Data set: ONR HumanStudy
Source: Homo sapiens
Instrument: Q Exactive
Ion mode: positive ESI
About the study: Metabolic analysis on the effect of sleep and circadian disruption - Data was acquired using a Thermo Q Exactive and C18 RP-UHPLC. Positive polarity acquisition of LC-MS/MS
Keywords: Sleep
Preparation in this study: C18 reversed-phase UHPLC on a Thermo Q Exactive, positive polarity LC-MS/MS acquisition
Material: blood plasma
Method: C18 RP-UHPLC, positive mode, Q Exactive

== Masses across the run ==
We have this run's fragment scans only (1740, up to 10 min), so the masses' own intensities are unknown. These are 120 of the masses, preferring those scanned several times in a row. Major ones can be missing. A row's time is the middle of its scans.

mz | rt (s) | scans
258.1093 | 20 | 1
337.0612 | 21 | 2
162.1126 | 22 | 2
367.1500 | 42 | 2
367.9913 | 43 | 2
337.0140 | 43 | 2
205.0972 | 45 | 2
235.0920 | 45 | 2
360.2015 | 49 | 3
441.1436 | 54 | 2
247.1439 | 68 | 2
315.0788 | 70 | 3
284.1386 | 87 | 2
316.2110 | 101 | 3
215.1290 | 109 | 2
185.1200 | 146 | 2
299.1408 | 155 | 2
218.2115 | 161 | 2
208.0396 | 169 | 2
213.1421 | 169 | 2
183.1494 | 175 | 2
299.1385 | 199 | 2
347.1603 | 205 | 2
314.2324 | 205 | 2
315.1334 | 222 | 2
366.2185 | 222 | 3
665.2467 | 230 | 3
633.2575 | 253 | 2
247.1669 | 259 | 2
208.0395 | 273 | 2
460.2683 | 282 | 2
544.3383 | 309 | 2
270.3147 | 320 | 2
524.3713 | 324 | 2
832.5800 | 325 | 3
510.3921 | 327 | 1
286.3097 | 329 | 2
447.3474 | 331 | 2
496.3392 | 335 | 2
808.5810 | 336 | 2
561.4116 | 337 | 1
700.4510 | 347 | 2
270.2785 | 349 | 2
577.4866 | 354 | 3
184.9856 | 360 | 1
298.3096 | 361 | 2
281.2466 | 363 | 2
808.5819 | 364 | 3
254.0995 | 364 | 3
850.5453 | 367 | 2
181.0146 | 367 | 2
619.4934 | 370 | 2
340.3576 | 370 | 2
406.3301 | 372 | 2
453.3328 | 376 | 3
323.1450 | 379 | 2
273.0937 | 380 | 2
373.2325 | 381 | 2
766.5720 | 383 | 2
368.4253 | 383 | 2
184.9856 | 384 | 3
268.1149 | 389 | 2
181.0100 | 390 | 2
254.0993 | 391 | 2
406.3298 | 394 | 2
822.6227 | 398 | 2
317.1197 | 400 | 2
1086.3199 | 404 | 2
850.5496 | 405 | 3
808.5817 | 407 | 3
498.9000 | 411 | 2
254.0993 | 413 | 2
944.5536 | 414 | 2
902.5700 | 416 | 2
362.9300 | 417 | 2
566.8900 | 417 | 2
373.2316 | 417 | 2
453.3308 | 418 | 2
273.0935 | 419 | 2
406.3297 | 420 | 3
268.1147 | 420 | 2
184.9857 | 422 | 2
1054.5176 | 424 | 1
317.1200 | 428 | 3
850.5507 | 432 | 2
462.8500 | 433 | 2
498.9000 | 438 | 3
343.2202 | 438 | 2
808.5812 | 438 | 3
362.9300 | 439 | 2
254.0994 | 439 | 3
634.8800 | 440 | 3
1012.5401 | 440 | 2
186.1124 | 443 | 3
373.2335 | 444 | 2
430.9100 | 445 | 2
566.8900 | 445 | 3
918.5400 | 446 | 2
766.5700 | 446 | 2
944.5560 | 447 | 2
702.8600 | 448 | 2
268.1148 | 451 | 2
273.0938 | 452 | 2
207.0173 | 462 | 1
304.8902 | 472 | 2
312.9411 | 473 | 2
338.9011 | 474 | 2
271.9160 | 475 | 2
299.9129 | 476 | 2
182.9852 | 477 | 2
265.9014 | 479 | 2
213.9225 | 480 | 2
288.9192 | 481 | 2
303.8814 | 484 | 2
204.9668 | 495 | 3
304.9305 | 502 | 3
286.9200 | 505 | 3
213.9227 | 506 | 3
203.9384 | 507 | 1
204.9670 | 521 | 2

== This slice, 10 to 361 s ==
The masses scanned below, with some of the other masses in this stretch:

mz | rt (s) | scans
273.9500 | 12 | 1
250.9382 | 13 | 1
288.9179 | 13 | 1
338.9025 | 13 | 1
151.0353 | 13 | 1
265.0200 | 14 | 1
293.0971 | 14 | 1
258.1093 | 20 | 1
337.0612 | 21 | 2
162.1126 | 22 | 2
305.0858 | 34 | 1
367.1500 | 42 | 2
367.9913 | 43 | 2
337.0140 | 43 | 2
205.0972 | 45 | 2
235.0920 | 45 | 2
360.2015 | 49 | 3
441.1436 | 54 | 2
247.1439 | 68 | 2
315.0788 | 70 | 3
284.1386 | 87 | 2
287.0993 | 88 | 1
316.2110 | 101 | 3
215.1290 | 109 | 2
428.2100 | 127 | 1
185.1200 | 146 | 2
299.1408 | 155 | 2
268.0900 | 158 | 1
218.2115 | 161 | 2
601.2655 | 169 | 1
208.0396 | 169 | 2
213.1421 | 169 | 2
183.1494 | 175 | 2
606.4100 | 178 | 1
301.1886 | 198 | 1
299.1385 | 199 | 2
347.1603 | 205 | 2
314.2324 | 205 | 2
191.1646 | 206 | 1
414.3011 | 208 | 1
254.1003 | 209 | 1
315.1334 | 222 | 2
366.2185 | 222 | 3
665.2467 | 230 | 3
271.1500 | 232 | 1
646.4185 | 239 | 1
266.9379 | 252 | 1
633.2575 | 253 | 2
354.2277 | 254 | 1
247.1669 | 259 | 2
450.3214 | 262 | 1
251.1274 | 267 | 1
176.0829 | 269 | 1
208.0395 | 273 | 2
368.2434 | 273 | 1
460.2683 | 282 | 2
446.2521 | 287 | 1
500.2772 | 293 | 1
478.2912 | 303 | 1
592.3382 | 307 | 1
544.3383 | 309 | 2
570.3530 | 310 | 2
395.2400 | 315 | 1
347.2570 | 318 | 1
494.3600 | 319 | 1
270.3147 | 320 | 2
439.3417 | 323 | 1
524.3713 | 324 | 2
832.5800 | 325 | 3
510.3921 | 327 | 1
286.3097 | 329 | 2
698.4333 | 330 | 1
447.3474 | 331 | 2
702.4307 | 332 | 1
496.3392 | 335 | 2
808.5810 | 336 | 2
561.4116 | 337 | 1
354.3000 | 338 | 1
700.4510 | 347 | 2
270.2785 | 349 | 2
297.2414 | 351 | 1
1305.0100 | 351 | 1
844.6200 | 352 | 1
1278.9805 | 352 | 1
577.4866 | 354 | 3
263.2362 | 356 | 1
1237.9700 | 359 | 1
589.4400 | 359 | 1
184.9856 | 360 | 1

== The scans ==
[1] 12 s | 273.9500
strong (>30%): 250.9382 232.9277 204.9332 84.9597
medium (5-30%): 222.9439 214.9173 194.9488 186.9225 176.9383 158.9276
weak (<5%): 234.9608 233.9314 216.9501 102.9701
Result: Likely inorganic or metal-containing ion. Confidence 0.80.

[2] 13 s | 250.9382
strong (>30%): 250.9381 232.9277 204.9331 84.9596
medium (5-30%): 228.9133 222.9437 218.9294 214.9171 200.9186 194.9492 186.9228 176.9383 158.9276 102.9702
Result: Likely inorganic or metal-containing ion. Confidence 0.80.

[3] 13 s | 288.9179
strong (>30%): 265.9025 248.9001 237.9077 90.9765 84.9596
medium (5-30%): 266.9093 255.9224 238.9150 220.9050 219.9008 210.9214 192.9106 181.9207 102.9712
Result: Likely inorganic or metal-containing ion. Confidence 0.80.

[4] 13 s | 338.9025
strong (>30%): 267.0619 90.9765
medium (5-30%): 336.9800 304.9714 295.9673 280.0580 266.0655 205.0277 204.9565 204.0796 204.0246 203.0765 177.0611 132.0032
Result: Likely inorganic or metal-containing ion. This scan alone may not settle the call. Confidence 0.59.

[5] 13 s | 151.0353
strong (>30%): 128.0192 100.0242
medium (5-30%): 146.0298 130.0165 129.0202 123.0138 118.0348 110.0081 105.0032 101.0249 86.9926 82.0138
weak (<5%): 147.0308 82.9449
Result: Probably not a sample metabolite as such: magnesium adduct ion, MgC5H7N2O2+. Confidence 0.79.

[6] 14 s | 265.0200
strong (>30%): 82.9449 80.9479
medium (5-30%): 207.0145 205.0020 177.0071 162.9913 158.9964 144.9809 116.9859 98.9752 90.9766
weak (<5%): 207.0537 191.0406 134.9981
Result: Probably not a sample metabolite as such: iron adduct ion, FeC3H14N4O5Na+. Confidence 0.68.

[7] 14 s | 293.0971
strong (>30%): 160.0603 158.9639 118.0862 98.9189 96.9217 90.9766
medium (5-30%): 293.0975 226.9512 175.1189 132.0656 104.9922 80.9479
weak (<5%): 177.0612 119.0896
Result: Tentative composition C10H17N2O8+. Much of the strong signal is not assigned to this ion.

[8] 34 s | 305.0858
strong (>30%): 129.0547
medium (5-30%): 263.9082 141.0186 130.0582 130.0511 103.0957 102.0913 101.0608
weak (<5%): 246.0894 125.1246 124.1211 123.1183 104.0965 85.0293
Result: Tentative composition C11H14N4NaO5+. This scan alone may not settle the call. Confidence 0.61.
Peaks: m/z 102.0913 C5H12NO+ | m/z 129.0547 C6H9O3+ loss of C5H5N4NaO2 | m/z 141.0186 C6H5O4+ loss of C5H9N4NaO

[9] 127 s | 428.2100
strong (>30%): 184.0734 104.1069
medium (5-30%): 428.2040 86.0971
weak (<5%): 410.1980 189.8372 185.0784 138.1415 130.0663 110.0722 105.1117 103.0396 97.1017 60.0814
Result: Ranked ion formulas (unconfirmed): C21H34NO6S+ 0.52. Top candidate: [M+H]+ of C21H33NO6S. Assuming C21H34NO6S+: fragments: 410.1980 C21H32NO5S+, 104.1069 C5H14NO+, 86.0971 C5H12N+. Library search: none.

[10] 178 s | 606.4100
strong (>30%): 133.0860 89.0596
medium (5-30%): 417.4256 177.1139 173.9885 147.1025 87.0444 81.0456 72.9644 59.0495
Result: Likely formula C27H56O13 ([M+NH4]+, ion C27H60NO13+). Confidence 0.96.
Peaks: m/z 59.0495 C3H7O+ | m/z 87.0444 C4H7O2+ | m/z 89.0596 C4H9O2+ | m/z 133.0860 C6H13O3+ | m/z 147.1025 C7H15O3+

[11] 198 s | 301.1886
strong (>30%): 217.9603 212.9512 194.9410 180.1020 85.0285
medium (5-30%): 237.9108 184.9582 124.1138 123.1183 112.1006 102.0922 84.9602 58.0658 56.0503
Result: Low-mass fragments fit 102.0922 C5H12NO+, 85.0285 C4H5O2+, 58.0658 C3H8N+, 56.0503 C3H6N+. No formula scored well. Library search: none.

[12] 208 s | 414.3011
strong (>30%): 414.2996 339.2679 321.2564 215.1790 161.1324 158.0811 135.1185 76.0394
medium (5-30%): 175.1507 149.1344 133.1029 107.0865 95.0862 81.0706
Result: Level 2: Glycoursodeoxycholic acid | C26H43NO5 | [M+H-2H2O]+ | CC(CCC(=O)NCC(=O)O)C1CCC2C3C(O)CC4CC(O)CCC4(C)C3CCC12C Could also be glycodeoxycholic acid (CC(CCC(=O)NCC(=O)O)C1CCC2C3CCC4CC(O)CCC4(C)C3CC(O)C12C).
Peaks: m/z 76.0394 C2H6NO2+ | m/z 81.0706 C6H9+ | m/z 95.0862 C7H11+ | m/z 158.0811 C7H12NO3+ | m/z 161.1324 C12H17+ | m/z 215.1790 C16H23+ loss of C10H17NO3 | m/z 321.2564 C24H33+ loss of C2H7NO3 | m/z 339.2679 C24H35O+ loss of C2H5NO2 | m/z 414.2996 C26H40NO3+ (precursor)

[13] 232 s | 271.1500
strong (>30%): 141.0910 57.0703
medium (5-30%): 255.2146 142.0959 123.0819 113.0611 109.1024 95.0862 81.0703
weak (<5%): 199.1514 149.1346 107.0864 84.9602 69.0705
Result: Low-mass fragments fit 95.0862 C7H11+, 81.0703 C6H9+, 57.0703 C4H9+. Ranked ion formulas (unconfirmed): C9H23N2O7+ 0.10. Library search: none.

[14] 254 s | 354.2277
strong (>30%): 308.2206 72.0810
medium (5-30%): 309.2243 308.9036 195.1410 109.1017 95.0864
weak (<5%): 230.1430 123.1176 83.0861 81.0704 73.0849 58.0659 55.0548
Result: Tentative composition C19H32NO5+. This ion alone may not settle the call. Confidence 0.61.
Peaks: m/z 58.0659 C3H8N+ | m/z 72.0810 C4H10N+ | m/z 81.0704 C6H9+ | m/z 95.0864 C7H11+ | m/z 109.1017 C8H13+ | m/z 123.1176 C9H15+ | m/z 308.2206 C18H30NO3+ loss of CH2O2

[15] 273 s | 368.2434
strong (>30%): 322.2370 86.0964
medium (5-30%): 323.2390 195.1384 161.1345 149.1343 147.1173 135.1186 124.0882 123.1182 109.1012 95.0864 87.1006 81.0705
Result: Likely formula C20H33NO5 ([M+H]+, ion C20H34NO5+). Confidence 0.77. Class: Carboxylic acids and derivatives.
Peaks: m/z 81.0705 C6H9+ | m/z 86.0964 C5H12N+ | m/z 95.0864 C7H11+ | m/z 109.1012 C8H13+ | m/z 147.1173 C11H15+ | m/z 195.1384 C12H19O2+ loss of C8H15NO3 | m/z 322.2370 C19H32NO3+ loss of CH2O2

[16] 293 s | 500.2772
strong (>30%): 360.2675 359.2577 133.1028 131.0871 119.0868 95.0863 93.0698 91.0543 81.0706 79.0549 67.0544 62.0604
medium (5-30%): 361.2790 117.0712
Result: The ion is C25H43NO7P+. Confidence 1.00. Class: Glycerophospholipids.
Peaks: m/z 62.0604 C2H8NO+ | m/z 67.0544 C5H7+ | m/z 79.0549 C6H7+ | m/z 81.0706 C6H9+ | m/z 91.0543 C7H7+ | m/z 93.0698 C7H9+ | m/z 95.0863 C7H11+ | m/z 359.2577 C23H35O3+ loss of C2H8NO4P | m/z 360.2675 C19H39NO3P+ loss of C6H4O4

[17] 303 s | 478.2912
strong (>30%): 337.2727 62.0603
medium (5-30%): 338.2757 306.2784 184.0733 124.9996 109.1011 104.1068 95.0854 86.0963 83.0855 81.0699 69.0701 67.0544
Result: The ion is C23H45NO7P+. Confidence 0.99. Class: Glycerophospholipids.
Peaks: m/z 62.0603 C2H8NO+ | m/z 67.0544 C5H7+ | m/z 69.0701 C5H9+ | m/z 81.0699 C6H9+ | m/z 83.0855 C6H11+ | m/z 86.0963 C5H12N+ | m/z 95.0854 C7H11+ | m/z 104.1068 C5H14NO+ | m/z 109.1011 C8H13+ | m/z 124.9996 C2H6O4P+ | m/z 184.0733 C5H15NO4P+ | m/z 306.2784 C20H36NO+ loss of C3H9O6P | m/z 337.2727 C21H37O3+ loss of C2H8NO4P

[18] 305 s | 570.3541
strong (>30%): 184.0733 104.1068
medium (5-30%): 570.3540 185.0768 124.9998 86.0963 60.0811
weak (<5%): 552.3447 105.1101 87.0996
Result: Lipid: LPC 22:5 (C30H52NO7P, [M+H]+).
Peaks: m/z 60.0811 C3H10N+ | m/z 86.0963 C5H12N+ | m/z 104.1068 C5H14NO+ | m/z 124.9998 C2H6O4P+ | m/z 184.0733 C5H15NO4P+ | m/z 570.3540 C30H53NO7P+ (precursor)

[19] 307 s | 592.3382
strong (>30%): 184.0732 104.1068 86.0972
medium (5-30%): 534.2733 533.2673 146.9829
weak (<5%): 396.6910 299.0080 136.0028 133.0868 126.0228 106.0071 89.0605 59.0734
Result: Comes out with scan 18, and the two masses fit one molecule, C30H52NO7P, as [M+H]+ there and [M+Na]+ here. The ion is then C30H52NNaO7P+.
Peaks: m/z 86.0972 C5H12N+ | m/z 104.1068 C5H14NO+

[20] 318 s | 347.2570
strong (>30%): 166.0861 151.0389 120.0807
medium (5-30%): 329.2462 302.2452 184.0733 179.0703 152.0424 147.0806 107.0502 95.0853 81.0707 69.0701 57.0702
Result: Mass differences fit H2O to 329.2462. Low-mass fragments fit 120.0807 C8H10N+, 95.0853 C7H11+, 81.0707 C6H9+, 69.0701 C5H9+, 57.0702 C4H9+. Possible markers: 120.0807 (phenylalanine immonium). No formula scored well. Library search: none.

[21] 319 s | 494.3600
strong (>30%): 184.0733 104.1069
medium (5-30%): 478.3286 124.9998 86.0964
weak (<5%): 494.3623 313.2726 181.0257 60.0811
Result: Lipid LPC O-17:1 (C25H52NO6P, [M+H]+); chains and positions are not fixed. Confidence 0.91.
Peaks: m/z 60.0811 C3H10N+ | m/z 86.0964 C5H12N+ | m/z 104.1069 C5H14NO+ | m/z 124.9998 C2H6O4P+ | m/z 184.0733 C5H15NO4P+ | m/z 478.3286 C24H49NO6P+ loss of CH4 | m/z 494.3623 C25H53NO6P+ (precursor)

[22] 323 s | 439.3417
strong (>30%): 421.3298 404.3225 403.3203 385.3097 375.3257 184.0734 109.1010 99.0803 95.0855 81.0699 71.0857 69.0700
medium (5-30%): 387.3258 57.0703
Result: Formula C26H46O5 ([M+H]+), rings plus double bonds: 4. No structure assigned.
Peaks: m/z 57.0703 C4H9+ | m/z 69.0700 C5H9+ | m/z 71.0857 C5H11+ | m/z 81.0699 C6H9+ | m/z 95.0855 C7H11+ | m/z 99.0803 C6H11O+ | m/z 109.1010 C8H13+ | m/z 375.3257 C25H43O2+ loss of CH2O2 + H2O | m/z 385.3097 C26H41O2+ loss of 3 H2O | m/z 403.3203 C26H43O3+ loss of 2 H2O | m/z 421.3298 C26H45O4+ loss of H2O

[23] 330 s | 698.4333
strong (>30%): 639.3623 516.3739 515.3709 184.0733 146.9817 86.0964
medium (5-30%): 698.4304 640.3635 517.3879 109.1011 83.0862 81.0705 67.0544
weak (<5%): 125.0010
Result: The ion is C35H66NNaO9P+. Confidence 0.93. Class: Glycerophospholipids.
Peaks: m/z 67.0544 C5H7+ | m/z 81.0705 C6H9+ | m/z 83.0862 C6H11+ | m/z 86.0964 C5H12N+ | m/z 109.1011 C8H13+ | m/z 146.9817 C2H5NaO4P+ | m/z 639.3623 C32H57NaO9P+ loss of C3H9N | m/z 698.4304 C35H66NNaO9P+ (precursor)

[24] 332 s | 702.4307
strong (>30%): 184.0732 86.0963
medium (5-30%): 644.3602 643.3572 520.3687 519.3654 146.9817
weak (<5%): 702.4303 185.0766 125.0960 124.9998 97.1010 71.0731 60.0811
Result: The ion is C34H66NNaO10P+. Confidence 0.97. Class: Glycerophospholipids.
Peaks: m/z 86.0963 C5H12N+ | m/z 146.9817 C2H5NaO4P+ | m/z 643.3572 C31H57NaO10P+ loss of C3H9N | m/z 702.4303 C34H66NNaO10P+ (precursor)

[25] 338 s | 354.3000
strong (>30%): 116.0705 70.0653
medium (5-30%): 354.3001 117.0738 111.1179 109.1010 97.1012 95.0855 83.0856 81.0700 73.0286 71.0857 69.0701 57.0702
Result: The ion is C21H40NO3+. Confidence 1.00.
Peaks: m/z 57.0702 C4H9+ | m/z 69.0701 C5H9+ | m/z 70.0653 C4H8N+ | m/z 71.0857 C5H11+ | m/z 73.0286 C3H5O2+ | m/z 81.0700 C6H9+ | m/z 83.0856 C6H11+ | m/z 95.0855 C7H11+ | m/z 97.1012 C7H13+ | m/z 109.1010 C8H13+ | m/z 116.0705 C5H10NO2+ | m/z 354.3001 C21H40NO3+ (precursor)

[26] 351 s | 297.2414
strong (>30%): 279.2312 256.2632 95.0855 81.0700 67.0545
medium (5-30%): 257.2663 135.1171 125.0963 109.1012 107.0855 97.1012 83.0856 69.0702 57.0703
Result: The ion is C18H33O3+. Confidence 1.00.
Peaks: m/z 57.0703 C4H9+ | m/z 67.0545 C5H7+ | m/z 69.0702 C5H9+ | m/z 81.0700 C6H9+ | m/z 83.0856 C6H11+ | m/z 95.0855 C7H11+ | m/z 97.1012 C7H13+ | m/z 107.0855 C8H11+ loss of C10H22O3 | m/z 109.1012 C8H13+ loss of C10H20O3 | m/z 125.0963 C8H13O+ loss of C10H20O2 | m/z 135.1171 C10H15+ loss of C8H18O3 | m/z 279.2312 C18H31O2+ loss of H2O

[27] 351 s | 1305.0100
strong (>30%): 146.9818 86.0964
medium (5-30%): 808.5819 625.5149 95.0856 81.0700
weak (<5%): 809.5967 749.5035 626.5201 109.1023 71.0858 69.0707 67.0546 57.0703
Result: Low-mass fragments fit 95.0856 C7H11+, 86.0964 C5H12N+, 81.0700 C6H9+. No formula scored well. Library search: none.

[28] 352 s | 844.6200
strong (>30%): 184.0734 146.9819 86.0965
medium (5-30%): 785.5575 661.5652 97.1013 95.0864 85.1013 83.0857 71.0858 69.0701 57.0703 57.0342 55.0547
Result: Lipid PC O-40:5 (C48H88NO7P, [M+Na]+); chains and positions are not fixed. This ion alone may not settle the call. Confidence 0.93.
Peaks: m/z 55.0547 C4H7+ | m/z 57.0342 C3H5O+ | m/z 57.0703 C4H9+ | m/z 69.0701 C5H9+ | m/z 71.0858 C5H11+ | m/z 83.0857 C6H11+ | m/z 85.1013 C6H13+ | m/z 86.0965 C5H12N+ | m/z 95.0864 C7H11+ | m/z 97.1013 C7H13+ | m/z 146.9819 C2H5NaO4P+

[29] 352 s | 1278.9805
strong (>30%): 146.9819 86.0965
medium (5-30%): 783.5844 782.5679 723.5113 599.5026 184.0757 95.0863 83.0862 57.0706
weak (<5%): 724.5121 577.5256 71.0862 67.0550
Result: Low-mass fragments fit 95.0863 C7H11+, 86.0965 C5H12N+, 83.0862 C6H11+, 57.0706 C4H9+. No formula scored well. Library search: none.

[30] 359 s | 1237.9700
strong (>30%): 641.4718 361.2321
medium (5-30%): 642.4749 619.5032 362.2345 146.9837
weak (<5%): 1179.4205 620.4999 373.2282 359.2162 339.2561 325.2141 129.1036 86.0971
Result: Tentative composition C76H133O12+. This ion alone may not settle the call. Much of the strong signal is not assigned to this ion.

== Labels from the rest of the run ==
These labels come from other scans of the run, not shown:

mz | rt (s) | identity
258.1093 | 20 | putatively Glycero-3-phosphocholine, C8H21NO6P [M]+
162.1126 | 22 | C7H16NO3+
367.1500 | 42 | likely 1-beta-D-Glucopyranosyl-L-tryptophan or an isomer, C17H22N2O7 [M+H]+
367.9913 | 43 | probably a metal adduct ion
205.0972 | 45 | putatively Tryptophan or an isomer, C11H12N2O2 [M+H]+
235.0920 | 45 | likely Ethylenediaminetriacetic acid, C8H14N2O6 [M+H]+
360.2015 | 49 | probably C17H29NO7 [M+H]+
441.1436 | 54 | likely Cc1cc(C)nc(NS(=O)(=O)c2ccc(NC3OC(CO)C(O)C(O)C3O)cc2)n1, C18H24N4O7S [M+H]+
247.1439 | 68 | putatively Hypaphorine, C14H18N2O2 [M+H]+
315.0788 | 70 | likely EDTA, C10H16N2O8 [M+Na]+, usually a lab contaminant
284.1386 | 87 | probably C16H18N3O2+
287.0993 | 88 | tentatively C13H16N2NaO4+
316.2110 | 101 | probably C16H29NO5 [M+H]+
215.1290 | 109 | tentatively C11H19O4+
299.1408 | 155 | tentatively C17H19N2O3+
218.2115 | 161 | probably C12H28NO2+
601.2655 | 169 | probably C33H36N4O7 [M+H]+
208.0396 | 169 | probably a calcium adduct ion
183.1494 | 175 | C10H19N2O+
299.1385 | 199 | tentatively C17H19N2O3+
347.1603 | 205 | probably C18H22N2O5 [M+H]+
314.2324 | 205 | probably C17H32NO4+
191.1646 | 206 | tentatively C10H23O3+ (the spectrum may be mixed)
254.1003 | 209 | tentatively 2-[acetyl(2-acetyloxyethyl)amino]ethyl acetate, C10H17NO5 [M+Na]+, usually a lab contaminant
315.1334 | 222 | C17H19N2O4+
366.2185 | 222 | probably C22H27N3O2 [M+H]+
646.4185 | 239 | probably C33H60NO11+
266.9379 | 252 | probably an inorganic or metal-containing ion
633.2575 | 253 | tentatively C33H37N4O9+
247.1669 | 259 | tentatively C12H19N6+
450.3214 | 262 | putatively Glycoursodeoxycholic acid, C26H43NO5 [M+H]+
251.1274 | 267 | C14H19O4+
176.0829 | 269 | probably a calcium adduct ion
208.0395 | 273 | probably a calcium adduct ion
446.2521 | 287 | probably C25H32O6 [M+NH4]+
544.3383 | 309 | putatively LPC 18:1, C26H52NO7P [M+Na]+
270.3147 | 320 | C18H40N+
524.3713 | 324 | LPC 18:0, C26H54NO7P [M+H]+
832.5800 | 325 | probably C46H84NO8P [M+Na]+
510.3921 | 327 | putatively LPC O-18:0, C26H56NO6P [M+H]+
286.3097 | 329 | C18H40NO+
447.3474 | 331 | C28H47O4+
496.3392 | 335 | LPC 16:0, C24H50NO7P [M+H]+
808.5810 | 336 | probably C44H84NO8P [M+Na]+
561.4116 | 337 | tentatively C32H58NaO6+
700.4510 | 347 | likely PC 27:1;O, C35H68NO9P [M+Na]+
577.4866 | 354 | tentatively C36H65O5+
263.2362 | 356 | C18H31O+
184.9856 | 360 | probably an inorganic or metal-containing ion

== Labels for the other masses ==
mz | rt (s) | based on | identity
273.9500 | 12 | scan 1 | probably an inorganic or metal-containing ion
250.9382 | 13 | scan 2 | probably an inorganic or metal-containing ion
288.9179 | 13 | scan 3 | probably an inorganic or metal-containing ion
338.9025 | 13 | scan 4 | probably an inorganic or metal-containing ion
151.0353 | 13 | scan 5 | probably a magnesium adduct ion
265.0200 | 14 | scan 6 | probably an iron adduct ion
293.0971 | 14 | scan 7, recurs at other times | tentatively C10H17N2O8+ (the spectrum may be mixed) (perhaps background, or a peak's tail)
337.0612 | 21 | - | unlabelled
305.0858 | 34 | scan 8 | tentatively C11H14N4NaO5+
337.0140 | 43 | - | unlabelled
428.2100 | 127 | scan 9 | unlabelled
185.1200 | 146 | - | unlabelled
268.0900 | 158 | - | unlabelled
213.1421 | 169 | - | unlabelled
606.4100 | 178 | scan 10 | probably C27H56O13 [M+NH4]+
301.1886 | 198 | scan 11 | unlabelled
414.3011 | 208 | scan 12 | putatively Glycoursodeoxycholic acid or an isomer, C26H43NO5 [M+H-2H2O]+
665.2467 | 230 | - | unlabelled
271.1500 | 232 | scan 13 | unlabelled
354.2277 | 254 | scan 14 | tentatively C19H32NO5+
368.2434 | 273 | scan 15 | probably C20H33NO5 [M+H]+
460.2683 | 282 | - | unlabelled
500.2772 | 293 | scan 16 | C25H43NO7P+
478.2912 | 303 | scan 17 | C23H45NO7P+
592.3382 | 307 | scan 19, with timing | probably [M+Na]+ of the molecule that gives 570.3530 (LPC 22:5)
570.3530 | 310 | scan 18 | LPC 22:5, C30H52NO7P [M+H]+
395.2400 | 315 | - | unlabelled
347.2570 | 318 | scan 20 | unlabelled
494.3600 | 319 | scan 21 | LPC O-17:1, C25H52NO6P [M+H]+
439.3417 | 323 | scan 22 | probably C26H46O5 [M+H]+
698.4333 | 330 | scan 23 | C35H66NNaO9P+
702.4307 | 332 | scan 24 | C34H66NNaO10P+
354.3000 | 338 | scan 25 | C21H40NO3+
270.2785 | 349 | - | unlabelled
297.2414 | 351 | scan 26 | C18H33O3+
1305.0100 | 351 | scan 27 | unlabelled
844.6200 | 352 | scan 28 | likely PC O-40:5, C48H88NO7P [M+Na]+
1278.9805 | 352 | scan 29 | unlabelled
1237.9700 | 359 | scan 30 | tentatively C76H133O12+ (the spectrum may be mixed)
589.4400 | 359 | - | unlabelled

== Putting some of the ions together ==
- At 310 s, 2 masses probably come from one molecule, LPC 22:5 (C30H52NO7P): 570.3530 [M+H]+ and 592.3382 [M+Na]+.